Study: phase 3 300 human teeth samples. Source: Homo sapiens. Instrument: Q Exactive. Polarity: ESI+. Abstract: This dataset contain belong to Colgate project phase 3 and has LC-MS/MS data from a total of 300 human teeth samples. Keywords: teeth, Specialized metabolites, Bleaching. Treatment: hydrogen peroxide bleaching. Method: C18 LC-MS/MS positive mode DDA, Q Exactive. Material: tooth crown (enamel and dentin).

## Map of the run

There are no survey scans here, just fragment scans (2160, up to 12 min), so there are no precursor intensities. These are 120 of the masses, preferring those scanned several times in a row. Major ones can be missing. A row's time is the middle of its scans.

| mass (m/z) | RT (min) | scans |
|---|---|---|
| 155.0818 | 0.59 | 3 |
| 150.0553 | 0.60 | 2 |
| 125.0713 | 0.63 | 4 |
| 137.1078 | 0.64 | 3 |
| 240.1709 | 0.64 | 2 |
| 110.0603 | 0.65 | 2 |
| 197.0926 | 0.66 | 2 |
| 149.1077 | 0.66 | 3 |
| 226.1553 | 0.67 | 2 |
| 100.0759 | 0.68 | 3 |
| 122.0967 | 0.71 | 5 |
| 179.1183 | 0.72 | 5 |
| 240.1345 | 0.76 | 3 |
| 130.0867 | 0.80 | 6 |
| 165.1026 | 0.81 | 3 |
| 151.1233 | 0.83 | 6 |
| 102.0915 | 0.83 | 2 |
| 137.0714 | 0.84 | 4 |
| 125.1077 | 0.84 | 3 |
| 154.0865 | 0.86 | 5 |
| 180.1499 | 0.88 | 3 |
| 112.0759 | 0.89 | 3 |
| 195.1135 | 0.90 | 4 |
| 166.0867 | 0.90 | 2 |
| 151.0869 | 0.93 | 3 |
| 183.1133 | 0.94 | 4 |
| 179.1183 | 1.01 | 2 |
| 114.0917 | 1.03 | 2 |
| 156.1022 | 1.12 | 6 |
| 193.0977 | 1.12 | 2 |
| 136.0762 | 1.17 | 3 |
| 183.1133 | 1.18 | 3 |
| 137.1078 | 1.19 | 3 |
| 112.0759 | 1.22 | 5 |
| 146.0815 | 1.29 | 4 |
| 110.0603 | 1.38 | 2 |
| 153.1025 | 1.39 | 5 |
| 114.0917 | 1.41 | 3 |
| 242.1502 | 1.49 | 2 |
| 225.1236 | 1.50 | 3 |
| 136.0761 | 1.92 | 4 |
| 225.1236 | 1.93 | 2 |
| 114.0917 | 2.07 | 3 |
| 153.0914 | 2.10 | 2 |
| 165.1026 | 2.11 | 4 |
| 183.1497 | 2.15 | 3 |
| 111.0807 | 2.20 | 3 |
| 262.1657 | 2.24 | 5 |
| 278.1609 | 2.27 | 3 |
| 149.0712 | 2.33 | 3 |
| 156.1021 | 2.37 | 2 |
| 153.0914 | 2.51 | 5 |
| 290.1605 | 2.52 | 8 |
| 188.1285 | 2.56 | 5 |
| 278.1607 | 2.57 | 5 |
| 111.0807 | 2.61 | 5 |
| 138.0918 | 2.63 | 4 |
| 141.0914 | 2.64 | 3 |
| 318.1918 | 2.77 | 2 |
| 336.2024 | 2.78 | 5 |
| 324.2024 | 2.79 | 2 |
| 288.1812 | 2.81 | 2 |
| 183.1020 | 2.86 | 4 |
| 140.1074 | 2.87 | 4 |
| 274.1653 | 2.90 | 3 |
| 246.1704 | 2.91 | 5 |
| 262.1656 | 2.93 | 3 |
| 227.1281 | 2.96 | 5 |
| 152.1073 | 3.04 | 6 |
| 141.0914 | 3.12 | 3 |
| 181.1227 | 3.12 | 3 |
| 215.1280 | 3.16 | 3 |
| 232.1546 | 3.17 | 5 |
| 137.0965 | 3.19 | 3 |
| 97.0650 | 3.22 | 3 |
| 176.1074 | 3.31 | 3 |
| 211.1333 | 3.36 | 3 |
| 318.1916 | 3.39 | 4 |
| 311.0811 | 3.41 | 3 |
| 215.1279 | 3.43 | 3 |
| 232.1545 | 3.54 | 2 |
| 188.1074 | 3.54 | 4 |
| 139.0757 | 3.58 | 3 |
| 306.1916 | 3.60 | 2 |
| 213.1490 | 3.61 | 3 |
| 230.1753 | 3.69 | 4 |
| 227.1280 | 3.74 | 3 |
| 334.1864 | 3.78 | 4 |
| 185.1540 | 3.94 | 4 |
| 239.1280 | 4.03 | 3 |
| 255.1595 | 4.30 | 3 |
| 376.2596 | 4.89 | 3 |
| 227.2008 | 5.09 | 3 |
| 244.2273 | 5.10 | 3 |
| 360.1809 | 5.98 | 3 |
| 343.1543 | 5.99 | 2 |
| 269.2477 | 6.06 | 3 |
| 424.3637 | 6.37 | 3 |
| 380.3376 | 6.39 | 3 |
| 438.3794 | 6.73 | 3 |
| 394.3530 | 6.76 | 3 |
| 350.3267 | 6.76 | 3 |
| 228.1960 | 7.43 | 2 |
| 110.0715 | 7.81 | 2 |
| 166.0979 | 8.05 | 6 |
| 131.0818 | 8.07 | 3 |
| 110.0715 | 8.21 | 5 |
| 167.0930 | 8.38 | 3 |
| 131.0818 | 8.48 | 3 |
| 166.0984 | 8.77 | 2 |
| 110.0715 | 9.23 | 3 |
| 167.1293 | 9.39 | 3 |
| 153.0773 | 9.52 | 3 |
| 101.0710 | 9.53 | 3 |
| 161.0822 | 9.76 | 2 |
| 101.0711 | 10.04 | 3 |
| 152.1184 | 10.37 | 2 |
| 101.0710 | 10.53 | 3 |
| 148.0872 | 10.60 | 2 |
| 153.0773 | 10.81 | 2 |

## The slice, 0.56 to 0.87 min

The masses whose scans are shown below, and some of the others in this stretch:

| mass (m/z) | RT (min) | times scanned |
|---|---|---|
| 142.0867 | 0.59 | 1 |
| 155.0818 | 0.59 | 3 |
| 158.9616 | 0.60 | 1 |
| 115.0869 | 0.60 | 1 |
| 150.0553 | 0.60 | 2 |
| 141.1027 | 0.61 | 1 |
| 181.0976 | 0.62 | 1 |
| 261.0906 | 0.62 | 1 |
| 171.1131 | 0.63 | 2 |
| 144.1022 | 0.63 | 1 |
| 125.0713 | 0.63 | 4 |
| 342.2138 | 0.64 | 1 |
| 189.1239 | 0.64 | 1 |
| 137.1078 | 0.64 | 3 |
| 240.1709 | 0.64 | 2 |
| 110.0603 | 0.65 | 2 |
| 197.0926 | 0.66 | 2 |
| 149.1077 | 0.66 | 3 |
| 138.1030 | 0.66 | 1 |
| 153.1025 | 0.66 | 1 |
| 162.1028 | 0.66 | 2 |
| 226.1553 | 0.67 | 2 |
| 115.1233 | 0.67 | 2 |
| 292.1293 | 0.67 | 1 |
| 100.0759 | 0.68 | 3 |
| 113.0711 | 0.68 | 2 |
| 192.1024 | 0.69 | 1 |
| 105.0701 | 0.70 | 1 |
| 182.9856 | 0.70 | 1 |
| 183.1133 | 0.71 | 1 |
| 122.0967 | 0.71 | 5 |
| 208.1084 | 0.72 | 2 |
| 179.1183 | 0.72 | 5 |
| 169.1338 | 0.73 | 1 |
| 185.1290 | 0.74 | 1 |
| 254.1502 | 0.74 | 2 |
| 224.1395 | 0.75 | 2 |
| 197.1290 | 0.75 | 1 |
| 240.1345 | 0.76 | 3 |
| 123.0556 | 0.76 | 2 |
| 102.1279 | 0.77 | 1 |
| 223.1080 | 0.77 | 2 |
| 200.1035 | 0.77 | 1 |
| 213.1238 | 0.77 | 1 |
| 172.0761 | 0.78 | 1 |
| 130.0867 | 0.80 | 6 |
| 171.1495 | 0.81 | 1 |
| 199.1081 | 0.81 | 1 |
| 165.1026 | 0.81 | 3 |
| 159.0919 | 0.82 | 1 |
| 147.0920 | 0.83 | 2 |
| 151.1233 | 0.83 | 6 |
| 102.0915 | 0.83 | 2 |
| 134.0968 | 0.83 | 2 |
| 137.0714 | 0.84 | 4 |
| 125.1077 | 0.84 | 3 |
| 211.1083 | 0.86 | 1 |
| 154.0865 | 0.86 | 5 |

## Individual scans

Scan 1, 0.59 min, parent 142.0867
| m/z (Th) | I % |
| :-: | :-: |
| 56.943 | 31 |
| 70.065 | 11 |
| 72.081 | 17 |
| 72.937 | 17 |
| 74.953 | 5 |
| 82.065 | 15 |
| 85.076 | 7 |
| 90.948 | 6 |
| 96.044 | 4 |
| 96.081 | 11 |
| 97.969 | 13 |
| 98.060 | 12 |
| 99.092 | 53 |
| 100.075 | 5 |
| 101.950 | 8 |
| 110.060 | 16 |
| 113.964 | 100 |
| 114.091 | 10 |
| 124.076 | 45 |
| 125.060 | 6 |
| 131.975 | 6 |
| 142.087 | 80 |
C7H12NO2+; most likely C7H11NO2 as [M+H]+. No structure assigned. Much of the strong signal is not assigned to this ion.

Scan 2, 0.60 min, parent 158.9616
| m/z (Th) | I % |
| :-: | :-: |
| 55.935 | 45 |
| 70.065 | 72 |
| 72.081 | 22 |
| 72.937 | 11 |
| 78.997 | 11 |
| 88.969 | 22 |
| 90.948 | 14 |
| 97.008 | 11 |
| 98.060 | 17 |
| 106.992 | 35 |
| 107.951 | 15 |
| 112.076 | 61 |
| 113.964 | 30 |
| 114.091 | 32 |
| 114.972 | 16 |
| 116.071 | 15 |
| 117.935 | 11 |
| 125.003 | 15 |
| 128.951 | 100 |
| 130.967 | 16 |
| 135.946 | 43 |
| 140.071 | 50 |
Likely salt cluster ion. (p = 0.96)

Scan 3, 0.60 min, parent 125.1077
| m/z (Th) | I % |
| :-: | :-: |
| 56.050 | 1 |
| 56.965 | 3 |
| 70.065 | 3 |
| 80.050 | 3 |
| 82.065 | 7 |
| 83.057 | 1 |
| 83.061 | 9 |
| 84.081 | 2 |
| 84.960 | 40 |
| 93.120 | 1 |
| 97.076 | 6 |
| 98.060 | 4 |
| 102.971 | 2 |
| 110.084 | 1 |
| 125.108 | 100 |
Tentative composition C7H13N2+.

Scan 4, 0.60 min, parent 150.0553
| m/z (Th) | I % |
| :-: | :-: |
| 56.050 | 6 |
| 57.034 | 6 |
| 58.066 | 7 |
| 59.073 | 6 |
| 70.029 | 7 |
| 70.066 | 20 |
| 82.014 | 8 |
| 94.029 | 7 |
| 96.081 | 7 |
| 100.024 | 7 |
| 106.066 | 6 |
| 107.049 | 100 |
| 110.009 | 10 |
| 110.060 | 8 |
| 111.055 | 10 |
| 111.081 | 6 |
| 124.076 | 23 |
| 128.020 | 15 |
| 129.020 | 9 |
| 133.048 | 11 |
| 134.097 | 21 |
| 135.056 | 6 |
Tentative composition C8H8NO2+.

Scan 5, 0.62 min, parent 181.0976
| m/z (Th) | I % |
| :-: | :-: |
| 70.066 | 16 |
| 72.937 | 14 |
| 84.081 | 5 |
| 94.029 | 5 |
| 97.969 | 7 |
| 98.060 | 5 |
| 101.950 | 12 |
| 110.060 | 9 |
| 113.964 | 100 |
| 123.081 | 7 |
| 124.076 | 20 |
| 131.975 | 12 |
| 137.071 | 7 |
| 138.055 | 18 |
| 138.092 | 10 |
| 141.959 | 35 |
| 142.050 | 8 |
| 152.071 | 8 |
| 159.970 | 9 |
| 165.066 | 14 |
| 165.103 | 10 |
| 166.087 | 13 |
Ion formula C9H13N2O2+; adduct and structure open. This scan alone may not settle the call. Much of the strong signal is not assigned to this ion.

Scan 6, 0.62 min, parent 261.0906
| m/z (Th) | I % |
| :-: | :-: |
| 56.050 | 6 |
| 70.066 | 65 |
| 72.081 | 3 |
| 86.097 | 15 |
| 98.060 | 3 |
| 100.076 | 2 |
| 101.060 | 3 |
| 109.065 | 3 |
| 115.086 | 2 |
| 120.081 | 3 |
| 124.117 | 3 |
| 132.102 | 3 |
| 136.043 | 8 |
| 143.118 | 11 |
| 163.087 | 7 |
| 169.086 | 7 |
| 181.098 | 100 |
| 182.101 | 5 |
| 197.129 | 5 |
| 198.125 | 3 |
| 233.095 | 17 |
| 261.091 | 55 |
C10H17N2O4S+; most likely C10H16N2O4S as [M+H]+. No structure assigned. (p = 0.89).
Annotated peaks:
  56.050 C3H6N+
  70.066 C4H8N+
  86.097 C5H12N+
  136.043 C4H10NO2S+
  143.118 C7H15N2O+
  163.087 C9H11N2O+
  169.086 C9H13O3+
  181.098 C9H13N2O2+
  197.129 C10H17N2O2+
  233.095 C9H17N2O3S+
  261.091 precursor
Possible structures for C10H16N2O4S [M+H]+ (probability):
  CS(=O)(=O)CCC1NC(=O)C2CCCN2C1=O (in silico), p=20%
  none of these, p=80%

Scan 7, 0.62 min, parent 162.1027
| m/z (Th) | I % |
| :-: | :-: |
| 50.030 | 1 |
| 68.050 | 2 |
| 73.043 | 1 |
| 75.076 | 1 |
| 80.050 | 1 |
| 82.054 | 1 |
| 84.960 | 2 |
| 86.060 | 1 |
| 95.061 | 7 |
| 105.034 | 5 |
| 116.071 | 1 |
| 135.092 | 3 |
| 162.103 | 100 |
C9H12N3+; most likely C9H11N3 as [M+H]+. No structure assigned.

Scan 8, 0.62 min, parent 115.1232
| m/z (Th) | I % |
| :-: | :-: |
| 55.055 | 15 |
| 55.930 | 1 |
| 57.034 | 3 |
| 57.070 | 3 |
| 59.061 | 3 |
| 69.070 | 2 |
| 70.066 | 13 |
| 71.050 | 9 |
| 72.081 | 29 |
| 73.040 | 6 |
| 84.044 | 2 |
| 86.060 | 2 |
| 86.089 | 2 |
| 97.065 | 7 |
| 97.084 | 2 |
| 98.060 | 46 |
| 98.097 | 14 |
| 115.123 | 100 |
Ion formula C6H15N2+; adduct and structure open. (p = 1.00).
Annotated peaks:
  55.055 C4H7+
  57.070 C4H9+
  59.061 C2H7N2+
  69.070 C5H9+
  70.066 C4H8N+
  72.081 C4H10N+
  98.097 C6H12N+
  115.123 precursor

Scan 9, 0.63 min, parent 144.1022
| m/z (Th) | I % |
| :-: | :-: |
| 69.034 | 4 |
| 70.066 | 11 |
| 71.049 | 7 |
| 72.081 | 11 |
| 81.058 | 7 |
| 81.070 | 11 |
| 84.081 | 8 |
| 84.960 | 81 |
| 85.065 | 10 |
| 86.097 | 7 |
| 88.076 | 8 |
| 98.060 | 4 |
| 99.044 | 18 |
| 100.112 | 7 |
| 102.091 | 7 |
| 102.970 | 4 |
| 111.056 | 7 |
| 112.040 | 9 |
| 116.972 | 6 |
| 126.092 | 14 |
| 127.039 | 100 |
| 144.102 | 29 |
Ion formula C7H14NO2+; adduct and structure open. Much of the strong signal is not assigned to this ion.

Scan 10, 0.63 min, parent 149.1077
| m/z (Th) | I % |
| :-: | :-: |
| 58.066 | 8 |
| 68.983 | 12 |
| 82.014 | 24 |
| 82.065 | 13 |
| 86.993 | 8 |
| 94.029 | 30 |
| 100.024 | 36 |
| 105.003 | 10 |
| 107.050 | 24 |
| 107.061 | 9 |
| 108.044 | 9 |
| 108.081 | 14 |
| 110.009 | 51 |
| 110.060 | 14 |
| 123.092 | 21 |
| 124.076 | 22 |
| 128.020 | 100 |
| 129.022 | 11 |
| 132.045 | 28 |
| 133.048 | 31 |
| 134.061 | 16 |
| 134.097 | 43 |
Ion formula C9H13N2+; adduct and structure open. This scan alone may not settle the call. Much of the strong signal is not assigned to this ion.

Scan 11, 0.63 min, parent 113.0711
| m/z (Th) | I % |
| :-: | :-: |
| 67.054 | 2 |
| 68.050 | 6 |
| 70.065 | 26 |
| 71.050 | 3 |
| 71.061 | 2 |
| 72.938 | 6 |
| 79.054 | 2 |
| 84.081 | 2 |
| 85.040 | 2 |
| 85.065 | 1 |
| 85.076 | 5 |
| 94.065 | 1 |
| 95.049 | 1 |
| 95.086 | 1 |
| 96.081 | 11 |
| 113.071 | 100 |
C5H9N2O+; most likely C5H8N2O as [M+H]+. No structure assigned. (p = 0.74).
Annotated peaks:
  68.050 C4H6N+
  70.065 C4H8N+
  71.050 C4H7O+
  71.061 C3H7N2+
  85.040 C3H5N2O+
  85.076 C4H9N2+
  113.071 precursor

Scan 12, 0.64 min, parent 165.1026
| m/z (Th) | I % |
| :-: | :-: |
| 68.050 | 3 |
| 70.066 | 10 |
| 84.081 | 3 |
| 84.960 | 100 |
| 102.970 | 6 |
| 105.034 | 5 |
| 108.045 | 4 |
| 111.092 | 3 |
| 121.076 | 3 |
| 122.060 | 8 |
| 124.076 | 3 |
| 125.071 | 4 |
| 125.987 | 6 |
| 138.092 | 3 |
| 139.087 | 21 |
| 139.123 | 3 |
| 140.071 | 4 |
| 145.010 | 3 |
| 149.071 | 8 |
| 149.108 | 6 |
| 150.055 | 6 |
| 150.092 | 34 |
Tentative composition C9H13N2O+. Much of the strong signal is not assigned to this ion.

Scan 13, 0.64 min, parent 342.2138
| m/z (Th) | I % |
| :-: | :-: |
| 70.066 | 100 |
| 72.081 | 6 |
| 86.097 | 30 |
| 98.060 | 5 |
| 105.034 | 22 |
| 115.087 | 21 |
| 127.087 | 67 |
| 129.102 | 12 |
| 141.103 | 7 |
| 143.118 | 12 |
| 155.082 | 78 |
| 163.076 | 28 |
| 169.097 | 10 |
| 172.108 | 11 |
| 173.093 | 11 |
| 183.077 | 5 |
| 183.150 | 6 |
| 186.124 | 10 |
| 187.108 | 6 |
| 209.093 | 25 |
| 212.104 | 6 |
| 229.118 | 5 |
C15H28N5O4+; most likely C15H27N5O4 as [M+H]+. No structure assigned. (p = 0.88).
Annotated peaks:
  70.066 C4H8N+
  72.081 C4H10N+
  86.097 C5H12N+
  98.060 C5H8NO+
  105.034 C7H5O+
  115.087 C5H11N2O+
  127.087 C6H11N2O+
  129.102 C6H13N2O+
  141.103 C7H13N2O+
  143.118 C7H15N2O+
  155.082 C7H11N2O2+
  163.076 C10H11O2+
  169.097 C8H13N2O2+
  172.108 C7H14N3O2+
  173.093 C7H13N2O3+
  183.077 C8H11N2O3+
  183.150 C10H19N2O+
  186.124 C8H16N3O2+
  187.108 C8H15N2O3+
  209.093 C10H13N2O3+
  212.104 C9H14N3O3+

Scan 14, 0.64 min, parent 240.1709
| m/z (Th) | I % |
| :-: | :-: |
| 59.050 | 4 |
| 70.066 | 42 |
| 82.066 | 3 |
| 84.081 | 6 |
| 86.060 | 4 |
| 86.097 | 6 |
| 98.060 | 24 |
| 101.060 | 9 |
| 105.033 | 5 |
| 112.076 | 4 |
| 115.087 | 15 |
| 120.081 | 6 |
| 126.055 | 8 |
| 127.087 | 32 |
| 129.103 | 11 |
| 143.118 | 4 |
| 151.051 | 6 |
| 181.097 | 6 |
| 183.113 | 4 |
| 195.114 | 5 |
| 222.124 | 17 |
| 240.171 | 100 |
Tentative composition C12H22N3O2+. (p = 0.69).
Annotated peaks:
  59.050 C3H7O+
  70.066 C4H8N+
  82.066 C5H8N+
  84.081 C5H10N+
  86.060 C4H8NO+
  86.097 C5H12N+
  98.060 C5H8NO+
  101.060 C5H9O2+
  105.033 C7H5O+
  112.076 C6H10NO+
  115.087 C5H11N2O+
  120.081 C8H10N+
  126.055 C6H8NO2+
  127.087 C6H11N2O+
  129.103 C6H13N2O+
  143.118 C7H15N2O+
  181.097 C9H13N2O2+
  183.113 C9H15N2O2+
  195.114 C10H15N2O2+
  240.171 precursor

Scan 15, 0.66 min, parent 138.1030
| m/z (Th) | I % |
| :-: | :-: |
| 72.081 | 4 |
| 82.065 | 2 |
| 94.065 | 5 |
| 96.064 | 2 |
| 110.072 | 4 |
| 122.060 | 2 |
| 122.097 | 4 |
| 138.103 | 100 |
Tentative composition C7H12N3+. (p = 0.65).
Annotated peaks:
  72.081 C4H10N+
  82.065 C5H8N+
  94.065 C6H8N+
  110.072 C5H8N3+
  138.103 precursor
Possible structures for C7H11N3 [M+H]+ (probability):
  1-ethyl-4-methylidenepyrimidin-2-amine, C=C1C=CN(CC)C(N)=N1, p=11%
  4-methyl-1,5,6,7-tetrahydroimidazo[4,5-b]pyridine, CN1CCCc2[nH]cnc21, p=4%
  none of these, p=85%

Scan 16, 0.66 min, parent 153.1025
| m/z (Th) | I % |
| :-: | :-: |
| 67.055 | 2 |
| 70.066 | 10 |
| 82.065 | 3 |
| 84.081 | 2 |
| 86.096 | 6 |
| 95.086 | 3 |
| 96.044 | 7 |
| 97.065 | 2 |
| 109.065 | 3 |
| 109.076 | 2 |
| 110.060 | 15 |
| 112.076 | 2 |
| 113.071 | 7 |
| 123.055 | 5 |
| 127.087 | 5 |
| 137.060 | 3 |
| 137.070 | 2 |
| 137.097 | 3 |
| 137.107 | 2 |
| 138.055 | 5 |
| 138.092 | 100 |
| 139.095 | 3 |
Ion formula C8H13N2O+; adduct and structure open.

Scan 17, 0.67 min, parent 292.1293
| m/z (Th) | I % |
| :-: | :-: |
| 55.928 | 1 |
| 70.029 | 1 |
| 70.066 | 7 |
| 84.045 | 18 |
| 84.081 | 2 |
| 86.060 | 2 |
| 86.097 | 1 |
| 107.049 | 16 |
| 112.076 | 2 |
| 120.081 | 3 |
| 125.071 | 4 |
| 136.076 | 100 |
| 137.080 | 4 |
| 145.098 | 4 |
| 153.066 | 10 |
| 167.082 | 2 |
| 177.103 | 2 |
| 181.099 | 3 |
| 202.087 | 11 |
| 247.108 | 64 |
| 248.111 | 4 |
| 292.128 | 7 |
Tentative composition C14H18N3O4+. (p = 0.76). Class: Carboxylic acids and derivatives.
Annotated peaks:
  70.066 C4H8N+
  84.045 C4H6NO+
  107.049 C7H7O+
  136.076 C8H10NO+
  153.066 C7H9N2O2+
  202.087 C12H12NO2+
  247.108 C13H15N2O3+
  292.128 precursor

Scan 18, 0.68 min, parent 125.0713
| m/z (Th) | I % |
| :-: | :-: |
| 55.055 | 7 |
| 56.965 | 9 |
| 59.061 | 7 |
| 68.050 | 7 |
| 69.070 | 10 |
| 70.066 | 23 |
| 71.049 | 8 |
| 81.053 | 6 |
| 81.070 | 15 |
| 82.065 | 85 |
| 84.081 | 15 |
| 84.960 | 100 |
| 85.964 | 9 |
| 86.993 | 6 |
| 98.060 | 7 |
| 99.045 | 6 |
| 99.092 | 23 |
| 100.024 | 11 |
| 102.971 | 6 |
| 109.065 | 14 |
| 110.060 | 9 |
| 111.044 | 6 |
Tentative composition C6H9N2O+. Much of the strong signal is not assigned to this ion.

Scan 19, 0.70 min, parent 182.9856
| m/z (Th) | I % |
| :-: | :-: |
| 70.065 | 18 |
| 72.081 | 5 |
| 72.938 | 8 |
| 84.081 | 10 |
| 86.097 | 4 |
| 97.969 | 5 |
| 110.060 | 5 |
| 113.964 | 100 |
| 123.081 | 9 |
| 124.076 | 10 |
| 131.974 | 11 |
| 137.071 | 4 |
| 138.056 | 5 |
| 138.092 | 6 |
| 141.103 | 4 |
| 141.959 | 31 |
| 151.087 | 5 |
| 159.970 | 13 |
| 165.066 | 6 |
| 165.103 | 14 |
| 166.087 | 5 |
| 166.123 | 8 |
Likely iron adduct ion: FeC5H7N2O2+. (p = 0.70)

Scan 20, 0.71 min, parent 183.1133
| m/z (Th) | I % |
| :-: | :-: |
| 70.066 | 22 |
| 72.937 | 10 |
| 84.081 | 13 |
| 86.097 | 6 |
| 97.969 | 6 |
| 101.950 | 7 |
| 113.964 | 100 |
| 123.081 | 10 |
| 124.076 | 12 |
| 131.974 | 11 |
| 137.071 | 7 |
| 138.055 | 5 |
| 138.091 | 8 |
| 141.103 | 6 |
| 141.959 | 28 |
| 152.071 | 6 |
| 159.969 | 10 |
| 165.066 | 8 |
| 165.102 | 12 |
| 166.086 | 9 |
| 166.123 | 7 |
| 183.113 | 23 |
Tentative composition C9H15N2O2+. This scan alone may not settle the call. Much of the strong signal is not assigned to this ion.

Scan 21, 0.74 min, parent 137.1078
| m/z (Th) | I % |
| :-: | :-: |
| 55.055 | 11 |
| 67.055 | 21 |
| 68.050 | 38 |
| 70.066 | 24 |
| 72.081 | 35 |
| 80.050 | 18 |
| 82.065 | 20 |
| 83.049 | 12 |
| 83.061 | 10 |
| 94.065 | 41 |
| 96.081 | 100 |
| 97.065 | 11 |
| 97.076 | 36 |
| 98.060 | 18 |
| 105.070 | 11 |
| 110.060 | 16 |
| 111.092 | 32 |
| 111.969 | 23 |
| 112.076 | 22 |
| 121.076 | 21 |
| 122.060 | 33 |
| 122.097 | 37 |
Tentative composition C8H13N2+. (p = 0.80).
Annotated peaks:
  55.055 C4H7+
  67.055 C5H7+
  68.050 C4H6N+
  70.066 C4H8N+
  72.081 C4H10N+
  80.050 C5H6N+
  82.065 C5H8N+
  83.061 C4H7N2+
  94.065 C6H8N+
  96.081 C6H10N+
  97.076 C5H9N2+
  111.092 C6H11N2+
  121.076 C7H9N2+

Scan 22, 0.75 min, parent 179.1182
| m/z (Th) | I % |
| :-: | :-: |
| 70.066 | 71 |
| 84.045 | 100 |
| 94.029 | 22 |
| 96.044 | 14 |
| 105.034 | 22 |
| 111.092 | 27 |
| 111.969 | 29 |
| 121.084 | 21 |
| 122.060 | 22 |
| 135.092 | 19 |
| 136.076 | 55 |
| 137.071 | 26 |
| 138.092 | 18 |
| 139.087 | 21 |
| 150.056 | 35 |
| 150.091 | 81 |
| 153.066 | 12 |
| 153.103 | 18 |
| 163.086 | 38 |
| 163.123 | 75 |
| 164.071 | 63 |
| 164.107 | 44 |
Tentative composition C10H15N2O+. (p = 0.88).
Annotated peaks:
  70.066 C4H8N+
  84.045 C4H6NO+
  94.029 C5H4NO+
  96.044 C5H6NO+
  105.034 C7H5O+
  111.092 C6H11N2+
  122.060 C7H8NO+
  135.092 C8H11N2+
  136.076 C8H10NO+
  137.071 C7H9N2O+
  138.092 C8H12NO+
  139.087 C7H11N2O+
  150.091 C9H12NO+
  153.103 C8H13N2O+
  163.086 C9H11N2O+

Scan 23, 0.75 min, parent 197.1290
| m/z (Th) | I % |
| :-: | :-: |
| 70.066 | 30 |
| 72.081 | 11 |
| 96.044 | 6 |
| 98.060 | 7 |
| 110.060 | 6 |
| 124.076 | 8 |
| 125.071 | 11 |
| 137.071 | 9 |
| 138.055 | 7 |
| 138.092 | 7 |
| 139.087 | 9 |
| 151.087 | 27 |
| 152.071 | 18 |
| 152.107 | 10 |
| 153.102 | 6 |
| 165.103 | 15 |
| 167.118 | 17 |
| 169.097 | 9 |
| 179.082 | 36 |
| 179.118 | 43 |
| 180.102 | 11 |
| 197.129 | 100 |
C10H17N2O2+; most likely C10H16N2O2 as [M+H]+. No structure assigned. (p = 0.82).
Annotated peaks:
  70.066 C4H8N+
  72.081 C4H10N+
  96.044 C5H6NO+
  98.060 C5H8NO+
  110.060 C6H8NO+
  124.076 C7H10NO+
  125.071 C6H9N2O+
  137.071 C7H9N2O+
  138.055 C7H8NO2+
  138.092 C8H12NO+
  139.087 C7H11N2O+
  151.087 C8H11N2O+
  152.071 C8H10NO2+
  152.107 C9H14NO+
  153.102 C8H13N2O+
  165.103 C9H13N2O+
  167.118 C9H15N2O+
  169.097 C8H13N2O2+
  179.118 C10H15N2O+
  180.102 C10H14NO2+
  197.129 precursor

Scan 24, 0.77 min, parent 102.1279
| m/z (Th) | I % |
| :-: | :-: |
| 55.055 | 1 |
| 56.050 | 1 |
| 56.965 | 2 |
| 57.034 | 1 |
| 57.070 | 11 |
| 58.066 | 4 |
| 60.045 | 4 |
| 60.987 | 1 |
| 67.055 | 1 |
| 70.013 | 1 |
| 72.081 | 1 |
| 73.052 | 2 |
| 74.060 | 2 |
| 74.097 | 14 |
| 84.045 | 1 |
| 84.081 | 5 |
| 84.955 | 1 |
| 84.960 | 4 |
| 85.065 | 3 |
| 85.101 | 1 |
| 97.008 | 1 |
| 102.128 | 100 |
Tentatively Triethylamine, CCN(CC)CC (C6H15N, [M+H]+). (p = 0.68). Class: Organonitrogen compounds.
Annotated peaks:
  55.055 C4H7+
  57.070 C4H9+
  58.066 C3H8N+
  72.081 C4H10N+
  74.097 C4H12N+
  85.101 C6H13+
  102.128 precursor
Possible structures for C6H15N [M+H]+ (probability):
  Triethylamine, CCN(CC)CC, p=68%
  N,N-dimethylbutylamine, CCCCN(C)C, p=3%
  none of these, p=29%

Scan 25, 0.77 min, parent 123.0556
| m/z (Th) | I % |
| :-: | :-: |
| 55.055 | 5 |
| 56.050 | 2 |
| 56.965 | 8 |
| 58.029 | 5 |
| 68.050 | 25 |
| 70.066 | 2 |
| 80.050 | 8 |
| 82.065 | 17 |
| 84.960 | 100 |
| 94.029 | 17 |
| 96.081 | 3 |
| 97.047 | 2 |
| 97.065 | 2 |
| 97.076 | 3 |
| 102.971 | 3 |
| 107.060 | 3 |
Tentative composition C6H7N2O+. Much of the strong signal is not assigned to this ion.

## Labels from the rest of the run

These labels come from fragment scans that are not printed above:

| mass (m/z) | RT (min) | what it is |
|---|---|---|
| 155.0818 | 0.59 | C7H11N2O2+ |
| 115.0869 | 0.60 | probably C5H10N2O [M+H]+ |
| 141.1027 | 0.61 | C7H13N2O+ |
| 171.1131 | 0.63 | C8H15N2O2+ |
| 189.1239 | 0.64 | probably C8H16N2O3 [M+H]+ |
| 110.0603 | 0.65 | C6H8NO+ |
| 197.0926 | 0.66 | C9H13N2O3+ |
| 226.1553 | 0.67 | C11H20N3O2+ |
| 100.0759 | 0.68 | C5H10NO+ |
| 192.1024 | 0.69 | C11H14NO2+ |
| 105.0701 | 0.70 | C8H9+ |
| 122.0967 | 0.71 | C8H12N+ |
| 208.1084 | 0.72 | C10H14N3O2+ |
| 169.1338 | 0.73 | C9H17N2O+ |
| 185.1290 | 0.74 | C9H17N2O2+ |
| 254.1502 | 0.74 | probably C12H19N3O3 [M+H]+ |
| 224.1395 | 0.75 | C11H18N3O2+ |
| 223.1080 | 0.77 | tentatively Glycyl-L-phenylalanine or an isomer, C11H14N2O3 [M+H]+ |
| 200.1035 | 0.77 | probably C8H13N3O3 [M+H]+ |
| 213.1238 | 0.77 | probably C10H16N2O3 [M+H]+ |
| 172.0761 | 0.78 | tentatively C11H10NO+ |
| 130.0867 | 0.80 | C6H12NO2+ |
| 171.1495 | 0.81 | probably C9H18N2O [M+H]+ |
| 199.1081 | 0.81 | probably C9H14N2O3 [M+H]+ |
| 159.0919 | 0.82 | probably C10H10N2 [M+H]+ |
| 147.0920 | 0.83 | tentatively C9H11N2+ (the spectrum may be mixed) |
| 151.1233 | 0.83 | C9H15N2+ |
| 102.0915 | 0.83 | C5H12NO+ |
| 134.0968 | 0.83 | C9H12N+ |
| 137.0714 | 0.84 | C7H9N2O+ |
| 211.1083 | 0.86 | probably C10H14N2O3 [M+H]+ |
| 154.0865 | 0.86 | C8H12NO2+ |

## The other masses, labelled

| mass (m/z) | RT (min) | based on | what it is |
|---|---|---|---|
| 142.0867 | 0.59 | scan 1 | probably C7H11NO2 [M+H]+ (the spectrum may be mixed) |
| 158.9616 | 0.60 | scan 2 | probably a salt cluster ion |
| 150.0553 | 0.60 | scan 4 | tentatively C8H8NO2+ |
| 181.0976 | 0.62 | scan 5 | probably C9H13N2O2+ (the spectrum may be mixed) |
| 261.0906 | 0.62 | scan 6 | probably C10H16N2O4S [M+H]+ |
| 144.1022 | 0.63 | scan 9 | probably C7H14NO2+ (the spectrum may be mixed) |
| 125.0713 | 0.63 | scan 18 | tentatively C6H9N2O+ (the spectrum may be mixed) |
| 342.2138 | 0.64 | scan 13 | probably C15H27N5O4 [M+H]+ |
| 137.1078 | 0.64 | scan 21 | tentatively C8H13N2+ |
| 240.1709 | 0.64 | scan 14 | tentatively C12H22N3O2+ |
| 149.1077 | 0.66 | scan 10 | probably C9H13N2+ (the spectrum may be mixed) |
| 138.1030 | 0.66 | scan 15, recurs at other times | tentatively C7H12N3+ (perhaps background, or a peak's tail) |
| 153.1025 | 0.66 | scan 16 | probably C8H13N2O+ |
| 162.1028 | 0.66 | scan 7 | probably C9H11N3 [M+H]+ |
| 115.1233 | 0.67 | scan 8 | C6H15N2+ |
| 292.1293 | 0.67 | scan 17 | tentatively C14H18N3O4+ |
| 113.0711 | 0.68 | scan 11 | probably C5H8N2O [M+H]+ |
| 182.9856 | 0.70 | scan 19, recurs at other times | probably an iron adduct ion (perhaps background, or a peak's tail) |
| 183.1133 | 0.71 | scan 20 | tentatively C9H15N2O2+ (the spectrum may be mixed) |
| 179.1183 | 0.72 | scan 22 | tentatively C10H15N2O+ |
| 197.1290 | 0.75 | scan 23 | probably C10H16N2O2 [M+H]+ |
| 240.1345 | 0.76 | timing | probably [M+NH4]+ of the molecule that gives 223.1080 (tentatively Glycyl-L-phenylalanine or an isomer) |
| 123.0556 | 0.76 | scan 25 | tentatively C6H7N2O+ (the spectrum may be mixed) |
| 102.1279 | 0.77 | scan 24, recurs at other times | tentatively Triethylamine, C6H15N [M+H]+, usually a lab contaminant (perhaps background, or a peak's tail) |
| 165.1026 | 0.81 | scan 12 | tentatively C9H13N2O+ (the spectrum may be mixed) |
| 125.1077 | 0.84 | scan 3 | tentatively C7H13N2+ |

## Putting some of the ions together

- At 0.77 min, 2 masses probably come from one molecule, tentatively Glycyl-L-phenylalanine or an isomer (C11H14N2O3): 223.1080 [M+H]+ and 240.1345 [M+NH4]+.